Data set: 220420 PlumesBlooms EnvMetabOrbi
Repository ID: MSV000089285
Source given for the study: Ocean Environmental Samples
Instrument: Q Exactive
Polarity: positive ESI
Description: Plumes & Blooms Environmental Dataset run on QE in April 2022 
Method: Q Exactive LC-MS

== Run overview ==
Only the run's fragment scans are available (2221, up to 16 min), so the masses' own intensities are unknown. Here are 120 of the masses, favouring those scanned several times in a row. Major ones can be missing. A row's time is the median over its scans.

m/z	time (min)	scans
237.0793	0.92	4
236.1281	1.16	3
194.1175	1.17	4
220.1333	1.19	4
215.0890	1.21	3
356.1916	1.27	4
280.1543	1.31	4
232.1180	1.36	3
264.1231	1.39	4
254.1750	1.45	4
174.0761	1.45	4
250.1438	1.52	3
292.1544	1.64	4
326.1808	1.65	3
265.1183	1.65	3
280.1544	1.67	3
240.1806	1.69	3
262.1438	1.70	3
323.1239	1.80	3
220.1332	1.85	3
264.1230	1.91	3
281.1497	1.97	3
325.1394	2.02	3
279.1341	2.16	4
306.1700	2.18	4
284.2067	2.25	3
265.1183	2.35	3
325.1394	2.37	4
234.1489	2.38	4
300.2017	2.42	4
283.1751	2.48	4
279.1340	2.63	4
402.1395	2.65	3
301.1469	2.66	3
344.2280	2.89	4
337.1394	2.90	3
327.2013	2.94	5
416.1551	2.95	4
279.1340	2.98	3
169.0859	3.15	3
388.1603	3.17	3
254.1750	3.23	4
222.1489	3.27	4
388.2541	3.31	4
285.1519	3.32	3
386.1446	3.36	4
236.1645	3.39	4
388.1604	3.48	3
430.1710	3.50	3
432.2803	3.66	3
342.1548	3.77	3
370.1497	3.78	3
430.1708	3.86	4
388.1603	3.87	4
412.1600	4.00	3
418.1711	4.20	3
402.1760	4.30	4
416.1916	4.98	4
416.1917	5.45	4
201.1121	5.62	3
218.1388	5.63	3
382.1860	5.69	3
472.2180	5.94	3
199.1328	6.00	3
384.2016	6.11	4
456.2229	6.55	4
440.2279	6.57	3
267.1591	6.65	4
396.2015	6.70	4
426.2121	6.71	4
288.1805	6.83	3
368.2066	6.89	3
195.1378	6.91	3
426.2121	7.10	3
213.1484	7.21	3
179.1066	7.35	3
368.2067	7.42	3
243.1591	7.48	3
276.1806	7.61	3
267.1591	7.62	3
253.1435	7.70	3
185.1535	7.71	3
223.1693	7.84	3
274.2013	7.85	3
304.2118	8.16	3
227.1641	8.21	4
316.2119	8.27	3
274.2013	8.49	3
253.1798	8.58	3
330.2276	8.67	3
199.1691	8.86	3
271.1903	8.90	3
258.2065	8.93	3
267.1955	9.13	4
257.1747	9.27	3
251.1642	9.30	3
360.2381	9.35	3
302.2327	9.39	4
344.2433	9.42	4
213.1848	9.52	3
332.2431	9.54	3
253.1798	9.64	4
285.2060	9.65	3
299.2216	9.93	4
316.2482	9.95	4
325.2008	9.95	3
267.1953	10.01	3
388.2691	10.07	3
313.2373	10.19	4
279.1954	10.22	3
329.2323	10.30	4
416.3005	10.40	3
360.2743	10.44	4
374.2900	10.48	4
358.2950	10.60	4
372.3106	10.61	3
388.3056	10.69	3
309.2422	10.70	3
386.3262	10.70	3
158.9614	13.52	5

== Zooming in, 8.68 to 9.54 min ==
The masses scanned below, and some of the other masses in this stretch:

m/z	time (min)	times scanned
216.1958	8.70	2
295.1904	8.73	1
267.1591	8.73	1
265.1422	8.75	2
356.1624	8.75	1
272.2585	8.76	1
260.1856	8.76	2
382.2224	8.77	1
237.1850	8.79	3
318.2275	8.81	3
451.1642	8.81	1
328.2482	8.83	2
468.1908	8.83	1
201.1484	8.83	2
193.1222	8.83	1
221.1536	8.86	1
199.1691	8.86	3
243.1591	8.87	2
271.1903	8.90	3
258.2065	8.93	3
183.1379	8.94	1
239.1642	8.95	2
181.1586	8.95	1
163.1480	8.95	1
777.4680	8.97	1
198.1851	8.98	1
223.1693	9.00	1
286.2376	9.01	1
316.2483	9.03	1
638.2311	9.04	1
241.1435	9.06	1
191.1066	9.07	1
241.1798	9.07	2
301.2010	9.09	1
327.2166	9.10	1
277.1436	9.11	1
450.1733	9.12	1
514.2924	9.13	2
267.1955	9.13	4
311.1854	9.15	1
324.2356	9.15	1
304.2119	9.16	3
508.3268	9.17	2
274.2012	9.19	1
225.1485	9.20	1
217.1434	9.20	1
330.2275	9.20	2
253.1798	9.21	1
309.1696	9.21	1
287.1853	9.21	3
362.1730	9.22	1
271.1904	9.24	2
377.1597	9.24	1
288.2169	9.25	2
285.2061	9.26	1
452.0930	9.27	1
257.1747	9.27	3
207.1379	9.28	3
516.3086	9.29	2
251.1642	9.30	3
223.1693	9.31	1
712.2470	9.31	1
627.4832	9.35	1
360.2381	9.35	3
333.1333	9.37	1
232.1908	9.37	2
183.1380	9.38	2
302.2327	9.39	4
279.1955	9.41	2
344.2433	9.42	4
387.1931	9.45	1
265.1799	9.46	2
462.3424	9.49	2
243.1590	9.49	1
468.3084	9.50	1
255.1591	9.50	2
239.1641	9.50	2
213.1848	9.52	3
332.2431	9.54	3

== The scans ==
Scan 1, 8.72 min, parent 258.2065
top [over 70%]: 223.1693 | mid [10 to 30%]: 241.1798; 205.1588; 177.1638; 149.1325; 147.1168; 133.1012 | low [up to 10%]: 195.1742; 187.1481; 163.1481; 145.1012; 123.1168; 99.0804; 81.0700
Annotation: C14H28NO3+; most likely C14H24O3 as [M+NH4]+. No structure assigned. (p = 0.98).
Peak assignments:
  81.0700 = C6H9+
  123.1168 = C9H15+
  133.1012 = C10H13+
  145.1012 = C11H13+
  147.1168 = C11H15+
  149.1325 = C11H17+
  177.1638 = C13H21+
  187.1481 = C14H19+
  195.1742 = C13H23O+ (CH5NO2 lost)
  205.1588 = C14H21O+ (2 H2O + NH3 lost)
  223.1693 = C14H23O2+ (H2O + NH3 lost)
  241.1798 = C14H25O3+ (NH3 lost)

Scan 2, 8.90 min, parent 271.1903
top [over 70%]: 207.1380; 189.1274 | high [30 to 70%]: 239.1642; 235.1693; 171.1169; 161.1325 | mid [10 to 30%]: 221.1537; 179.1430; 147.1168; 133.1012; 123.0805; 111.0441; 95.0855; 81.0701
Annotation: C15H27O4+; most likely C15H26O4 as [M+H]+. No structure assigned. (p = 0.91).
Peak assignments:
  81.0701 = C6H9+
  95.0855 = C7H11+
  111.0441 = C6H7O2+
  123.0805 = C8H11O+
  133.1012 = C10H13+
  147.1168 = C11H15+
  161.1325 = C12H17+
  171.1169 = C13H15+
  179.1430 = C12H19O+ (C3H8O3 lost)
  189.1274 = C13H17O+
  207.1380 = C13H19O2+
  221.1537 = C14H21O2+
  235.1693 = C15H23O2+ (2 H2O lost)
  239.1642 = C14H23O3+ (CH4O lost)

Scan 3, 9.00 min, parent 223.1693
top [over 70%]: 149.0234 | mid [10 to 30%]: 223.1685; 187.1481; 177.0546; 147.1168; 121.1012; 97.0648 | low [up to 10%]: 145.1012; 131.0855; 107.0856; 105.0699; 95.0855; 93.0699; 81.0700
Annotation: This mass peaks at the same time as that of scan 1, and together they fit one molecule, C14H24O3, as [M+NH4]+ there and [M+H-H2O]+ here. That would make the ion C14H23O2+.

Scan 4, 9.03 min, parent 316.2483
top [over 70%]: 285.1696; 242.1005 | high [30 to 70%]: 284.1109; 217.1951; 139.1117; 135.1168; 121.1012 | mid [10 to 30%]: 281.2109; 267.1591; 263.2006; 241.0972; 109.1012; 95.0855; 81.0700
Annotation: C17H34NO4+; most likely C17H30O4 as [M+NH4]+. No structure assigned. (p = 0.82).
Peak assignments:
  81.0700 = C6H9+
  95.0855 = C7H11+
  109.1012 = C8H13+
  121.1012 = C9H13+
  135.1168 = C10H15+
  139.1117 = C9H15O+
  217.1951 = C16H25+
  263.2006 = C17H27O2+ (2 H2O + NH3 lost)
  281.2109 = C17H29O3+ (H2O + NH3 lost)

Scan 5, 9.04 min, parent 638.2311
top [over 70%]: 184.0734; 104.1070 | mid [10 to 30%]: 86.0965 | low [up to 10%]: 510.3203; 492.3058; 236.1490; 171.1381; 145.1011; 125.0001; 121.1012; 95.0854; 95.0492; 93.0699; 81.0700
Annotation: Low-mass fragments fit 104.1070 C5H14NO+, 95.0492 C6H7O+, 86.0965 C5H12N+. Commonly read as 104.1070 (choline), though other structures fit.

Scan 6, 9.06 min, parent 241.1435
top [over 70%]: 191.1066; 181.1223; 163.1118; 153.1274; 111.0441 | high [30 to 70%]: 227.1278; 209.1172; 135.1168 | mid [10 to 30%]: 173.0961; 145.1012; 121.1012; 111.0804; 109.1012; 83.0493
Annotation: C13H21O4+; most likely C13H20O4 as [M+H]+. No structure assigned. (p = 0.72).
Ranked candidates for C13H20O4 [M+H]+:
  methyl 7-(3-hydroxy-5-oxocyclopenten-1-yl)heptanoate, COC(=O)CCCCCCC1=CC(O)CC1=O (0.09)
  methyl 7-(2,5-dioxocyclopentyl)heptanoate, COC(=O)CCCCCCC1C(=O)CCC1=O (0.09)
  methyl 7-(2-methyl-5-oxo-2H-furan-4-yl)heptanoate, COC(=O)CCCCCCC1=CC(C)OC1=O (0.04)
  methyl 7-(4-hydroxy-5-oxocyclopenten-1-yl)heptanoate, COC(=O)CCCCCCC1=CCC(O)C1=O (0.04)
  something else (0.74)
Peak assignments:
  83.0493 = C5H7O+
  109.1012 = C8H13+
  111.0441 = C6H7O2+
  111.0804 = C7H11O+
  121.1012 = C9H13+
  135.1168 = C10H15+
  145.1012 = C11H13+
  153.1274 = C10H17O+ (C3H4O3 lost)
  163.1118 = C11H15O+ (C2H6O3 lost)
  173.0961 = C12H13O+
  181.1223 = C11H17O2+ (C2H4O2 lost)
  191.1066 = C12H15O2+
  209.1172 = C12H17O3+ (CH4O lost)
  227.1278 = C12H19O4+ (CH2 lost)

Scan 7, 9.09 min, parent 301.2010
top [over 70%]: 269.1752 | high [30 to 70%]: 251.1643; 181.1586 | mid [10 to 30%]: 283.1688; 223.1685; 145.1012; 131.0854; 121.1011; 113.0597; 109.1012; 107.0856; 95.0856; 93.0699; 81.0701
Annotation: C16H29O5+; most likely C16H28O5 as [M+H]+. No structure assigned. (p = 0.88).
Peak assignments:
  81.0701 = C6H9+
  93.0699 = C7H9+
  95.0856 = C7H11+
  107.0856 = C8H11+
  109.1012 = C8H13+
  113.0597 = C6H9O2+
  121.1011 = C9H13+
  131.0854 = C10H11+
  145.1012 = C11H13+
  181.1586 = C12H21O+
  223.1685 = C14H23O2+ (C2H6O3 lost)
  251.1643 = C15H23O3+
  269.1752 = C15H25O4+ (CH4O lost)

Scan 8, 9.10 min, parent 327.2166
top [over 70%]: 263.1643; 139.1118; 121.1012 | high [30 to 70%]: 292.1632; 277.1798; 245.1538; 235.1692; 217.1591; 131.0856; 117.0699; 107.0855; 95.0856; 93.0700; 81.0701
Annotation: Best ion formula, uncertain: C18H31O5+. (p = 0.57).
Ranked candidates for C18H30O5 [M+H]+:
  CCC=C(C)C=CCCCC1(OC)CC(C)C(CC(=O)O)OO1 (0.19)
  CCC=C(C)C=CCCCC1(OC)CCC(C(C)C(=O)O)OO1 (0.06)
  CC=CC=CCCCCCC1(OC)CC(C)C(CC(=O)O)OO1 (0.04)
  something else (0.71)
Peak assignments:
  81.0701 = C6H9+
  93.0700 = C7H9+
  95.0856 = C7H11+
  107.0855 = C8H11+
  117.0699 = C9H9+
  121.1012 = C9H13+
  131.0856 = C10H11+
  139.1118 = C9H15O+
  217.1591 = C15H21O+
  235.1692 = C15H23O2+ (C3H8O3 lost)
  245.1538 = C16H21O2+
  263.1643 = C16H23O3+
  277.1798 = C17H25O3+

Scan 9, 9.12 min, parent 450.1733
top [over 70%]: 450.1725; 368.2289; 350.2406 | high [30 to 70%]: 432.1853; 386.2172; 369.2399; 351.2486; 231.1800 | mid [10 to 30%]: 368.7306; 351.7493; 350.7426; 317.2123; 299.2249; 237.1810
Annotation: Unknown.

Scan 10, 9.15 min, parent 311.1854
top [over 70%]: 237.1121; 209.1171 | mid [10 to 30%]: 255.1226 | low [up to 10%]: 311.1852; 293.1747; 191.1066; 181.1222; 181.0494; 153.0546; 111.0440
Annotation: C17H27O5+; most likely C17H26O5 as [M+H]+. No structure assigned. (p = 0.83).
Peak assignments:
  153.0546 = C8H9O3+
  181.0494 = C9H9O4+
  191.1066 = C12H15O2+
  209.1171 = C12H17O3+
  237.1121 = C13H17O4+ (C4H10O lost)
  255.1226 = C13H19O5+ (C4H8 lost)
  293.1747 = C17H25O4+ (H2O lost)
  311.1852 = C17H27O5+ (precursor)

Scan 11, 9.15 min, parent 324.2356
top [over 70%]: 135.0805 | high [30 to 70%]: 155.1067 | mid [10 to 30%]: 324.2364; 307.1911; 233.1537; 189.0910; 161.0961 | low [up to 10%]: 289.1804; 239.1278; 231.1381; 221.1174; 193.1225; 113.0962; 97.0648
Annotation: Low-mass fragments fit 135.0805 C9H11O+, 113.0962 C7H13O+, 97.0648 C6H9O+.

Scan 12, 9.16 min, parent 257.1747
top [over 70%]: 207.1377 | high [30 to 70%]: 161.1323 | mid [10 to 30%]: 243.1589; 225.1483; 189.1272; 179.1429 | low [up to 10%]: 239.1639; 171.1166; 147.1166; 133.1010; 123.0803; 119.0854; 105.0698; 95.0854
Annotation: The ion is C14H25O4+. (p = 1.00).
Peak assignments:
  95.0854 = C7H11+
  105.0698 = C8H9+
  119.0854 = C9H11+
  123.0803 = C8H11O+
  133.1010 = C10H13+
  147.1166 = C11H15+
  161.1323 = C12H17+
  171.1166 = C13H15+
  179.1429 = C12H19O+ (C2H6O3 lost)
  189.1272 = C13H17O+
  207.1377 = C13H19O2+
  225.1483 = C13H21O3+ (CH4O lost)
  239.1639 = C14H23O3+ (H2O lost)
  243.1589 = C13H23O4+ (CH2 lost)

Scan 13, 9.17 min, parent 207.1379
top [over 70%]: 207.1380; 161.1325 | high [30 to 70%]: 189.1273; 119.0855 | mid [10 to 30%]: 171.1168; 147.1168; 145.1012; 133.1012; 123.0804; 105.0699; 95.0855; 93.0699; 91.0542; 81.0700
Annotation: The ion is C13H19O2+. (p = 1.00).
Peak assignments:
  81.0700 = C6H9+
  91.0542 = C7H7+
  93.0699 = C7H9+
  95.0855 = C7H11+
  105.0699 = C8H9+
  119.0855 = C9H11+ (C4H8O2 lost)
  123.0804 = C8H11O+ (C5H8O lost)
  133.1012 = C10H13+ (C3H6O2 lost)
  145.1012 = C11H13+ (C2H6O2 lost)
  147.1168 = C11H15+ (C2H4O2 lost)
  161.1325 = C12H17+ (CH2O2 lost)
  171.1168 = C13H15+ (2 H2O lost)
  189.1273 = C13H17O+ (H2O lost)
  207.1380 = C13H19O2+ (precursor)

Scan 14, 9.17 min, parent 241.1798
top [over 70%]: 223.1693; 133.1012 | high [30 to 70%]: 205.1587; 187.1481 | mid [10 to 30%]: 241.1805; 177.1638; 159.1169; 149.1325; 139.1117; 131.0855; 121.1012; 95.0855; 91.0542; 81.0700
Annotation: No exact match. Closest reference: FA 18:2;O ([M+H]+ 297.2424), shifted by -56.0626 (-C4H8). That gives C14H24O3 ([M+H]+). The scaffold is a hypothesis.
Peak assignments:
  81.0700 = C6H9+
  91.0542 = C7H7+
  95.0855 = C7H11+
  121.1012 = C9H13+
  131.0855 = C10H11+
  139.1117 = C9H15O+
  149.1325 = C11H17+ (C3H8O3 lost)
  159.1169 = C12H15+
  177.1638 = C13H21+ (CH2O2 + H2O lost)
  187.1481 = C14H19+ (3 H2O lost)
  205.1587 = C14H21O+ (2 H2O lost)
  223.1693 = C14H23O2+ (H2O lost)
  241.1805 = C14H25O3+ (precursor)

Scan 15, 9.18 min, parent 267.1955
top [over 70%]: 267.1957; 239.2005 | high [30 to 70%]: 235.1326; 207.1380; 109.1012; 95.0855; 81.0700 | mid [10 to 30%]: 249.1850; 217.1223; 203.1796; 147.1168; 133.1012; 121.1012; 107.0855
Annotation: The ion is C16H27O3+. (p = 0.99).
Peak assignments:
  81.0700 = C6H9+
  95.0855 = C7H11+
  107.0855 = C8H11+
  109.1012 = C8H13+
  121.1012 = C9H13+
  133.1012 = C10H13+
  147.1168 = C11H15+
  203.1796 = C15H23+ (CH2O2 + H2O lost)
  207.1380 = C13H19O2+ (C3H8O lost)
  239.2005 = C15H27O2+ (CO lost)
  249.1850 = C16H25O2+ (H2O lost)
  267.1957 = C16H27O3+ (precursor)

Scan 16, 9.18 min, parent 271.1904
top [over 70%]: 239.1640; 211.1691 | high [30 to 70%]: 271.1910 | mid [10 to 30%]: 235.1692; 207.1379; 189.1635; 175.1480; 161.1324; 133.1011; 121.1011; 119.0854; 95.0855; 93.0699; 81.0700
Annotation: The ion is C15H27O4+. (p = 1.00).
Peak assignments:
  81.0700 = C6H9+
  93.0699 = C7H9+
  95.0855 = C7H11+
  119.0854 = C9H11+
  121.1011 = C9H13+
  133.1011 = C10H13+
  161.1324 = C12H17+
  175.1480 = C13H19+
  189.1635 = C14H21+
  207.1379 = C13H19O2+
  211.1691 = C13H23O2+ (C2H4O2 lost)
  235.1692 = C15H23O2+ (2 H2O lost)
  239.1640 = C14H23O3+ (CH4O lost)
  271.1910 = C15H27O4+ (precursor)

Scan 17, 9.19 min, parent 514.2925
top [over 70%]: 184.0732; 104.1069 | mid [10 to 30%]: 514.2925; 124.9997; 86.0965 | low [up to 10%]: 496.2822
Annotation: Lipid: LPC 18:5 (C26H44NO7P, [M+H]+).
Peak assignments:
  86.0965 = C5H12N+
  104.1069 = C5H14NO+
  124.9997 = C2H6O4P+
  184.0732 = C5H15NO4P+
  496.2822 = C26H43NO6P+ (H2O lost)
  514.2925 = C26H45NO7P+ (precursor)

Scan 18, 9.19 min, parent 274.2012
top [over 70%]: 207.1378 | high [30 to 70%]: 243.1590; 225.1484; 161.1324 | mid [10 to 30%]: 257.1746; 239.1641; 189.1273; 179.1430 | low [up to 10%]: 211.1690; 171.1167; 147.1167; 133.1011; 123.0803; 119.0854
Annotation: The ion is C14H28NO4+. (p = 1.00).
Peak assignments:
  119.0854 = C9H11+
  161.1324 = C12H17+
  179.1430 = C12H19O+
  189.1273 = C13H17O+
  207.1378 = C13H19O2+
  211.1690 = C13H23O2+ (CH5NO2 lost)
  225.1484 = C13H21O3+
  239.1641 = C14H23O3+ (H2O + NH3 lost)
  243.1590 = C13H23O4+ (CH5N lost)
  257.1746 = C14H25O4+ (NH3 lost)

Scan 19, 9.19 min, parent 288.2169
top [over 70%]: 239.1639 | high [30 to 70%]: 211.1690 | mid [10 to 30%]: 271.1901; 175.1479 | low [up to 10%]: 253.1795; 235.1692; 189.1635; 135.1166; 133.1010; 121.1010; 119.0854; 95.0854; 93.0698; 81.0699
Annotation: The ion is C15H30NO4+. (p = 1.00).
Peak assignments:
  119.0854 = C9H11+
  121.1010 = C9H13+
  133.1010 = C10H13+
  135.1166 = C10H15+
  175.1479 = C13H19+
  189.1635 = C14H21+
  211.1690 = C13H23O2+ (C2H7NO2 lost)
  235.1692 = C15H23O2+ (2 H2O + NH3 lost)
  239.1639 = C14H23O3+
  271.1901 = C15H27O4+ (NH3 lost)

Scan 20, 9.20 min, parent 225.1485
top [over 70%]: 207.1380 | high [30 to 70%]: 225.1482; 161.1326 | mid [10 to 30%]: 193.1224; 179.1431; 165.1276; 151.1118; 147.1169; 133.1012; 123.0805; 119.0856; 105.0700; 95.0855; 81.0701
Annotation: The ion is C13H21O3+. (p = 1.00).
Peak assignments:
  81.0701 = C6H9+
  95.0855 = C7H11+
  105.0700 = C8H9+
  119.0856 = C9H11+
  123.0805 = C8H11O+
  133.1012 = C10H13+ (C3H8O3 lost)
  147.1169 = C11H15+ (C2H6O3 lost)
  151.1118 = C10H15O+ (C3H6O2 lost)
  161.1326 = C12H17+ (CH2O2 + H2O lost)
  165.1276 = C11H17O+ (C2H4O2 lost)
  179.1431 = C12H19O+ (CH2O2 lost)
  193.1224 = C12H17O2+ (CH4O lost)
  207.1380 = C13H19O2+ (H2O lost)
  225.1482 = C13H21O3+ (precursor)

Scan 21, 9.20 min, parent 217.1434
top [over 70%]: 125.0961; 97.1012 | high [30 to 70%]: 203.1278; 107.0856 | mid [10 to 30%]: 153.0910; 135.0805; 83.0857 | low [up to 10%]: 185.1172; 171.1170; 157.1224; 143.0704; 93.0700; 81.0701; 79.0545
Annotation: Likely Dimethyl azelate, COC(=O)CCCCCCCC(=O)OC (C11H20O4, [M+H]+). (p = 0.71). Likely class: Fatty Acyls.
Ranked candidates for C11H20O4 [M+H]+:
  Dimethyl azelate, COC(=O)CCCCCCCC(=O)OC (0.71)
  10-Methoxy-10-oxodecanoic acid, COC(=O)CCCCCCCCC(=O)O (0.04)
  something else (0.25)
Peak assignments:
  79.0545 = C6H7+
  81.0701 = C6H9+
  83.0857 = C6H11+
  93.0700 = C7H9+
  97.1012 = C7H13+
  107.0856 = C8H11+
  125.0961 = C8H13O+ (C3H8O3 lost)
  135.0805 = C9H11O+
  143.0704 = C7H11O3+ (C4H10O lost)
  153.0910 = C9H13O2+
  157.1224 = C9H17O2+ (piece *CCCCCCCC(=O)OC)
  185.1172 = C10H17O3+ (CH4O lost)
  203.1278 = C10H19O4+ (CH2 lost)

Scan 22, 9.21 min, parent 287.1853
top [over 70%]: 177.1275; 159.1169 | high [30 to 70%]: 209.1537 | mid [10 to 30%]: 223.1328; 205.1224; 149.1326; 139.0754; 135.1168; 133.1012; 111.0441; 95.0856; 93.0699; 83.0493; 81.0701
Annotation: C15H27O5+; most likely C15H26O5 as [M+H]+. No structure assigned. (p = 0.95).
Peak assignments:
  81.0701 = C6H9+
  83.0493 = C5H7O+
  93.0699 = C7H9+
  95.0856 = C7H11+
  111.0441 = C6H7O2+
  133.1012 = C10H13+
  135.1168 = C10H15+
  139.0754 = C8H11O2+
  149.1326 = C11H17+
  159.1169 = C12H15+
  177.1275 = C12H17O+
  205.1224 = C13H17O2+
  209.1537 = C13H21O2+ (C2H6O3 lost)
  223.1328 = C13H19O3+

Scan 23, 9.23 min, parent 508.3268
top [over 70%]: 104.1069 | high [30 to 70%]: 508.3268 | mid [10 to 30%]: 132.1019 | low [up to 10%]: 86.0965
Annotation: Likely CCC=CCC=CCC=CCC=CCC=CCC(=O)OCC(O)COC(OCC[N+](C)(C)C)C(=O)[O-] or a close isomer (C28H45NO7, [M+H]+). (p = 0.71).
Peak assignments:
  104.1069 = C5H14NO+
  132.1019 = C6H14NO2+
  508.3268 = C28H46NO7+ (precursor)

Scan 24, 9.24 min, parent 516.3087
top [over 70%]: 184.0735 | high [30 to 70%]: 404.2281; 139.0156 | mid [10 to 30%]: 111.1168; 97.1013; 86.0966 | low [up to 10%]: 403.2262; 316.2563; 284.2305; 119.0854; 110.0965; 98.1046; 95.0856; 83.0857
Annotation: lysophosphatidylcholine; LPC 18:4; C26H46NO7P; [M+H]+. Double-bond position and branching are not determined.
Peak assignments:
  83.0857 = C6H11+
  86.0966 = C5H12N+
  95.0856 = C7H11+
  97.1013 = C7H13+
  110.0965 = C7H12N+
  111.1168 = C8H15+
  119.0854 = C9H11+
  139.0156 = C3H8O4P+
  184.0735 = C5H15NO4P+

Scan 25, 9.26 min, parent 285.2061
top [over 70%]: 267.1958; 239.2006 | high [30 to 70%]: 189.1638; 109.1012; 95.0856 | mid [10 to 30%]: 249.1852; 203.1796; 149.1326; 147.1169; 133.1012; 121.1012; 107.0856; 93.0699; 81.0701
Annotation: The ion is C16H29O4+. (p = 1.00).
Peak assignments:
  81.0701 = C6H9+
  93.0699 = C7H9+
  95.0856 = C7H11+
  107.0856 = C8H11+
  109.1012 = C8H13+
  121.1012 = C9H13+
  133.1012 = C10H13+
  147.1169 = C11H15+
  149.1326 = C11H17+
  189.1638 = C14H21+
  203.1796 = C15H23+
  239.2006 = C15H27O2+ (CH2O2 lost)
  249.1852 = C16H25O2+ (2 H2O lost)
  267.1958 = C16H27O3+ (H2O lost)

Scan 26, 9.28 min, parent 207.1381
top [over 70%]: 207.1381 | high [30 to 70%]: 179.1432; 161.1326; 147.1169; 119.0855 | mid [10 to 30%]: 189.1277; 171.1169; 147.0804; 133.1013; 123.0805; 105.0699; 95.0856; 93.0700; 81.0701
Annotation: The ion is C13H19O2+. (p = 1.00).
Peak assignments:
  81.0701 = C6H9+
  93.0700 = C7H9+
  95.0856 = C7H11+
  105.0699 = C8H9+
  119.0855 = C9H11+ (C4H8O2 lost)
  123.0805 = C8H11O+ (C5H8O lost)
  133.1013 = C10H13+ (C3H6O2 lost)
  147.0804 = C10H11O+ (C3H8O lost)
  147.1169 = C11H15+ (C2H4O2 lost)
  161.1326 = C12H17+ (CH2O2 lost)
  171.1169 = C13H15+ (2 H2O lost)
  179.1432 = C12H19O+ (CO lost)
  189.1277 = C13H17O+ (H2O lost)
  207.1381 = C13H19O2+ (precursor)

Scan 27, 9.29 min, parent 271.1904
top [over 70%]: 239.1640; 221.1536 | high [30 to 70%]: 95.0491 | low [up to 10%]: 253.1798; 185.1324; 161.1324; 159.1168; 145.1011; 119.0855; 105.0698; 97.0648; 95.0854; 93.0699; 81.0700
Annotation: C15H27O4+; most likely C15H26O4 as [M+H]+. No structure assigned. (p = 0.99).
Peak assignments:
  81.0700 = C6H9+
  93.0699 = C7H9+
  95.0491 = C6H7O+
  95.0854 = C7H11+
  97.0648 = C6H9O+
  105.0698 = C8H9+
  119.0855 = C9H11+
  145.1011 = C11H13+
  159.1168 = C12H15+
  161.1324 = C12H17+
  185.1324 = C14H17+
  221.1536 = C14H21O2+
  239.1640 = C14H23O3+ (CH4O lost)
  253.1798 = C15H25O3+ (H2O lost)

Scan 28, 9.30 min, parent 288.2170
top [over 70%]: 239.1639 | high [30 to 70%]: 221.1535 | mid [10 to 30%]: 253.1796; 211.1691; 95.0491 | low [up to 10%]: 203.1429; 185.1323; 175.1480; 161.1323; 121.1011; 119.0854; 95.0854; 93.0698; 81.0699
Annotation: Elutes with scan 27, and together they fit one molecule, C15H26O4, as [M+H]+ there and [M+NH4]+ here. So this ion is probably C15H30NO4+.
Peak assignments:
  95.0491 = C6H7O+
  185.1323 = C14H17+
  211.1691 = C13H23O2+ (C2H7NO2 lost)
  221.1535 = C14H21O2+
  239.1639 = C14H23O3+
  253.1796 = C15H25O3+ (H2O + NH3 lost)

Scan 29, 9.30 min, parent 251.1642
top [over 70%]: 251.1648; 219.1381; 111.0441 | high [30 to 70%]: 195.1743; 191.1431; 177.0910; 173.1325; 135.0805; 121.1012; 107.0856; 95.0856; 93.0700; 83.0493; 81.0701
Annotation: The ion is C15H23O3+. (p = 1.00).
Peak assignments:
  81.0701 = C6H9+
  83.0493 = C5H7O+
  93.0700 = C7H9+
  95.0856 = C7H11+
  107.0856 = C8H11+
  111.0441 = C6H7O2+
  121.1012 = C9H13+
  135.0805 = C9H11O+
  173.1325 = C13H17+ (C2H6O3 lost)
  177.0910 = C11H13O2+ (C4H10O lost)
  191.1431 = C13H19O+ (C2H4O2 lost)
  195.1743 = C13H23O+ (C2O2 lost)
  219.1381 = C14H19O2+ (CH4O lost)
  251.1648 = C15H23O3+ (precursor)

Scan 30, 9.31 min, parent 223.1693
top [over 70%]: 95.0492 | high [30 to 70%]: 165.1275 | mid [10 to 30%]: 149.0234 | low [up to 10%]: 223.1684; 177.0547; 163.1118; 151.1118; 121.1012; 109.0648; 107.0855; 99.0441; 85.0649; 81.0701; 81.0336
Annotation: The ion is C14H23O2+. May be an in-source fragment. (p = 0.99).
Peak assignments:
  95.0492 = C6H7O+
  99.0441 = C5H7O2+
  109.0648 = C7H9O+
  151.1118 = C10H15O+ (C4H8O lost)
  165.1275 = C11H17O+ (C3H6O lost)
  223.1684 = C14H23O2+ (precursor)

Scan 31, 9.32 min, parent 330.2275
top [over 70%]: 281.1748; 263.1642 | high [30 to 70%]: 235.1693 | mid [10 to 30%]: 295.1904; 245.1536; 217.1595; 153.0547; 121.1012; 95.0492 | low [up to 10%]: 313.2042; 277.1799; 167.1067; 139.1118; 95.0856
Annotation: The ion is C17H32NO5+. (p = 1.00).
Peak assignments:
  95.0492 = C6H7O+
  95.0856 = C7H11+
  121.1012 = C9H13+
  139.1118 = C9H15O+
  153.0547 = C8H9O3+
  167.1067 = C10H15O2+
  217.1595 = C15H21O+
  235.1693 = C15H23O2+
  245.1536 = C16H21O2+
  263.1642 = C16H23O3+
  277.1799 = C17H25O3+ (2 H2O + NH3 lost)
  281.1748 = C16H25O4+
  295.1904 = C17H27O4+ (H2O + NH3 lost)

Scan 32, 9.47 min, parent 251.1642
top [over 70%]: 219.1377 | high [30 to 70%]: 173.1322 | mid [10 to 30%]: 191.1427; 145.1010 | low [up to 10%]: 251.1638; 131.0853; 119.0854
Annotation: The ion is C15H23O3+. (p = 1.00).
Peak assignments:
  131.0853 = C10H11+
  145.1010 = C11H13+
  173.1322 = C13H17+ (C2H6O3 lost)
  191.1427 = C13H19O+ (C2H4O2 lost)
  219.1377 = C14H19O2+ (CH4O lost)
  251.1638 = C15H23O3+ (precursor)

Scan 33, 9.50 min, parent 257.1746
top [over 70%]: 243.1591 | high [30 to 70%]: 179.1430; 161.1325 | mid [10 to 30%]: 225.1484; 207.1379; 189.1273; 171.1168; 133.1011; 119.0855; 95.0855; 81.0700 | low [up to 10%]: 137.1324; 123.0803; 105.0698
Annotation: The ion is C14H25O4+. (p = 1.00).
Peak assignments:
  81.0700 = C6H9+
  95.0855 = C7H11+
  105.0698 = C8H9+
  119.0855 = C9H11+
  123.0803 = C8H11O+
  133.1011 = C10H13+
  137.1324 = C10H17+
  161.1325 = C12H17+
  171.1168 = C13H15+
  179.1430 = C12H19O+ (C2H6O3 lost)
  189.1273 = C13H17O+
  207.1379 = C13H19O2+
  225.1484 = C13H21O3+ (CH4O lost)
  243.1591 = C13H23O4+ (CH2 lost)

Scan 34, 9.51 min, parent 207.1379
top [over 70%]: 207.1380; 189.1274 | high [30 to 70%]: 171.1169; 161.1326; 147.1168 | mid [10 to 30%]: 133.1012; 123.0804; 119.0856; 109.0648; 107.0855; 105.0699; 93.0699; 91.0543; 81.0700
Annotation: The ion is C13H19O2+. (p = 1.00).
Peak assignments:
  81.0700 = C6H9+
  91.0543 = C7H7+
  93.0699 = C7H9+
  105.0699 = C8H9+
  107.0855 = C8H11+
  109.0648 = C7H9O+ (C6H10O lost)
  119.0856 = C9H11+ (C4H8O2 lost)
  123.0804 = C8H11O+ (C5H8O lost)
  133.1012 = C10H13+ (C3H6O2 lost)
  147.1168 = C11H15+ (C2H4O2 lost)
  161.1326 = C12H17+ (CH2O2 lost)
  171.1169 = C13H15+ (2 H2O lost)
  189.1274 = C13H17O+ (H2O lost)
  207.1380 = C13H19O2+ (precursor)

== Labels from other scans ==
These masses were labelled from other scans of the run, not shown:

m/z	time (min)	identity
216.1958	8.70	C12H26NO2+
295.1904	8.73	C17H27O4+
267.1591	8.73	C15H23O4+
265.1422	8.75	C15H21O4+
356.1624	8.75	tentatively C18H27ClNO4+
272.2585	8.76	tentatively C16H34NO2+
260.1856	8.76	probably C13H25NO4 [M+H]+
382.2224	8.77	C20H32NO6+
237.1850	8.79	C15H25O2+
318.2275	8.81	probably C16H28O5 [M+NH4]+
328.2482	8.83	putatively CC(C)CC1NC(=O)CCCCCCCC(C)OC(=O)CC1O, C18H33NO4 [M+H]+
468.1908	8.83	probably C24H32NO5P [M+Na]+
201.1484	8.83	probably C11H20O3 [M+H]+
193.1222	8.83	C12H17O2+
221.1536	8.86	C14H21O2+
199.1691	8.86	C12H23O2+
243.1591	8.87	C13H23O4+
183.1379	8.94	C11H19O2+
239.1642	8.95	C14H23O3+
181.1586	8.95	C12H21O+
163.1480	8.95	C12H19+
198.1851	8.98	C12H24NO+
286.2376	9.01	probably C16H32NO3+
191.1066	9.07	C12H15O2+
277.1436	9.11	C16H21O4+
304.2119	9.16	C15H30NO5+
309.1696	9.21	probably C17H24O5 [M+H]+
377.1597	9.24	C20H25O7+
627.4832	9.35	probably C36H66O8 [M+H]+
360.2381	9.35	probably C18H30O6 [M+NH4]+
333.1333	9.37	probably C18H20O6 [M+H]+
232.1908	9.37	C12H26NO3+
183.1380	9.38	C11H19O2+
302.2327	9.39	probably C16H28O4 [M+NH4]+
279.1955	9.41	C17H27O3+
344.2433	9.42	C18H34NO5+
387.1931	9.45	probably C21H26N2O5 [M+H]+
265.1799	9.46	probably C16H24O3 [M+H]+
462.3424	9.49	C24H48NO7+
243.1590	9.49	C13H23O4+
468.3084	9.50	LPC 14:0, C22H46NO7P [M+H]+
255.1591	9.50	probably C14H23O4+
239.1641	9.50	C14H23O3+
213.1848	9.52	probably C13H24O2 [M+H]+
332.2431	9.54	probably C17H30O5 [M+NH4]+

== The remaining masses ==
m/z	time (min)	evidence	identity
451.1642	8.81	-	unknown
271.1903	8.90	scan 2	probably C15H26O4 [M+H]+
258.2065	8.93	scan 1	probably C14H24O3 [M+NH4]+
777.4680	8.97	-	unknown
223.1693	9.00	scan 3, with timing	probably [M+H-H2O]+ of the molecule that gives 241.1798 (C14H24O3)
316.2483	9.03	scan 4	probably C17H30O4 [M+NH4]+
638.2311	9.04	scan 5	unknown
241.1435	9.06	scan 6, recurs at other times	probably C13H20O4 [M+H]+ (perhaps background, or a peak's tail)
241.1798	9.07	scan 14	probably C14H24O3 [M+H]+
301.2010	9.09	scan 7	probably C16H28O5 [M+H]+
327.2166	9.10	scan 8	tentatively C18H31O5+
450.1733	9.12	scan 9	unknown
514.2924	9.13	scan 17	LPC 18:5, C26H44NO7P [M+H]+
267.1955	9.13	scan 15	C16H27O3+
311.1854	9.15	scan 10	probably C17H26O5 [M+H]+
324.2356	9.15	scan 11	unknown
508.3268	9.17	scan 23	likely CCC=CCC=CCC=CCC=CCC=CCC(=O)OCC(O)COC(OCC[N+](C)(C)C)C(=O)[O-] or an isomer, C28H45NO7 [M+H]+
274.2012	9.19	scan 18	C14H28NO4+
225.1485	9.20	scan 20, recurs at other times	C13H21O3+ (perhaps background, or a peak's tail)
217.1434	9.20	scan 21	likely Dimethyl azelate, C11H20O4 [M+H]+
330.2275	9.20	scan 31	C17H32NO5+
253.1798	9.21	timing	probably [M+H-H2O]+ of the molecule that gives 271.1904 (C15H26O4)
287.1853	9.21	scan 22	probably C15H26O5 [M+H]+
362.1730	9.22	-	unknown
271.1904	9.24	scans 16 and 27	probably C15H26O4 [M+H]+
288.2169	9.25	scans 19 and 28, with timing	probably [M+NH4]+ of the molecule that gives 271.1904 (C15H26O4)
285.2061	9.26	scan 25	C16H29O4+
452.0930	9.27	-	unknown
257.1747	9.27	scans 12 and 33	C14H25O4+
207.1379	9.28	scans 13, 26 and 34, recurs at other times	C13H19O2+ (perhaps background, or a peak's tail)
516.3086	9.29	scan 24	LPC 18:4, C26H46NO7P [M+H]+
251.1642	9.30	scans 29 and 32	C15H23O3+
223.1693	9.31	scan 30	C14H23O2+
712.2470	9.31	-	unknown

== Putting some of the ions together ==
- At 9.07 min, 2 masses probably come from one molecule, C14H24O3: 241.1798 [M+H]+ and 223.1693 [M+H-H2O]+.
- At 9.24 min, 3 masses probably come from one molecule, C15H26O4: 271.1904 [M+H]+, 288.2169 [M+NH4]+ and 253.1798 [M+H-H2O]+.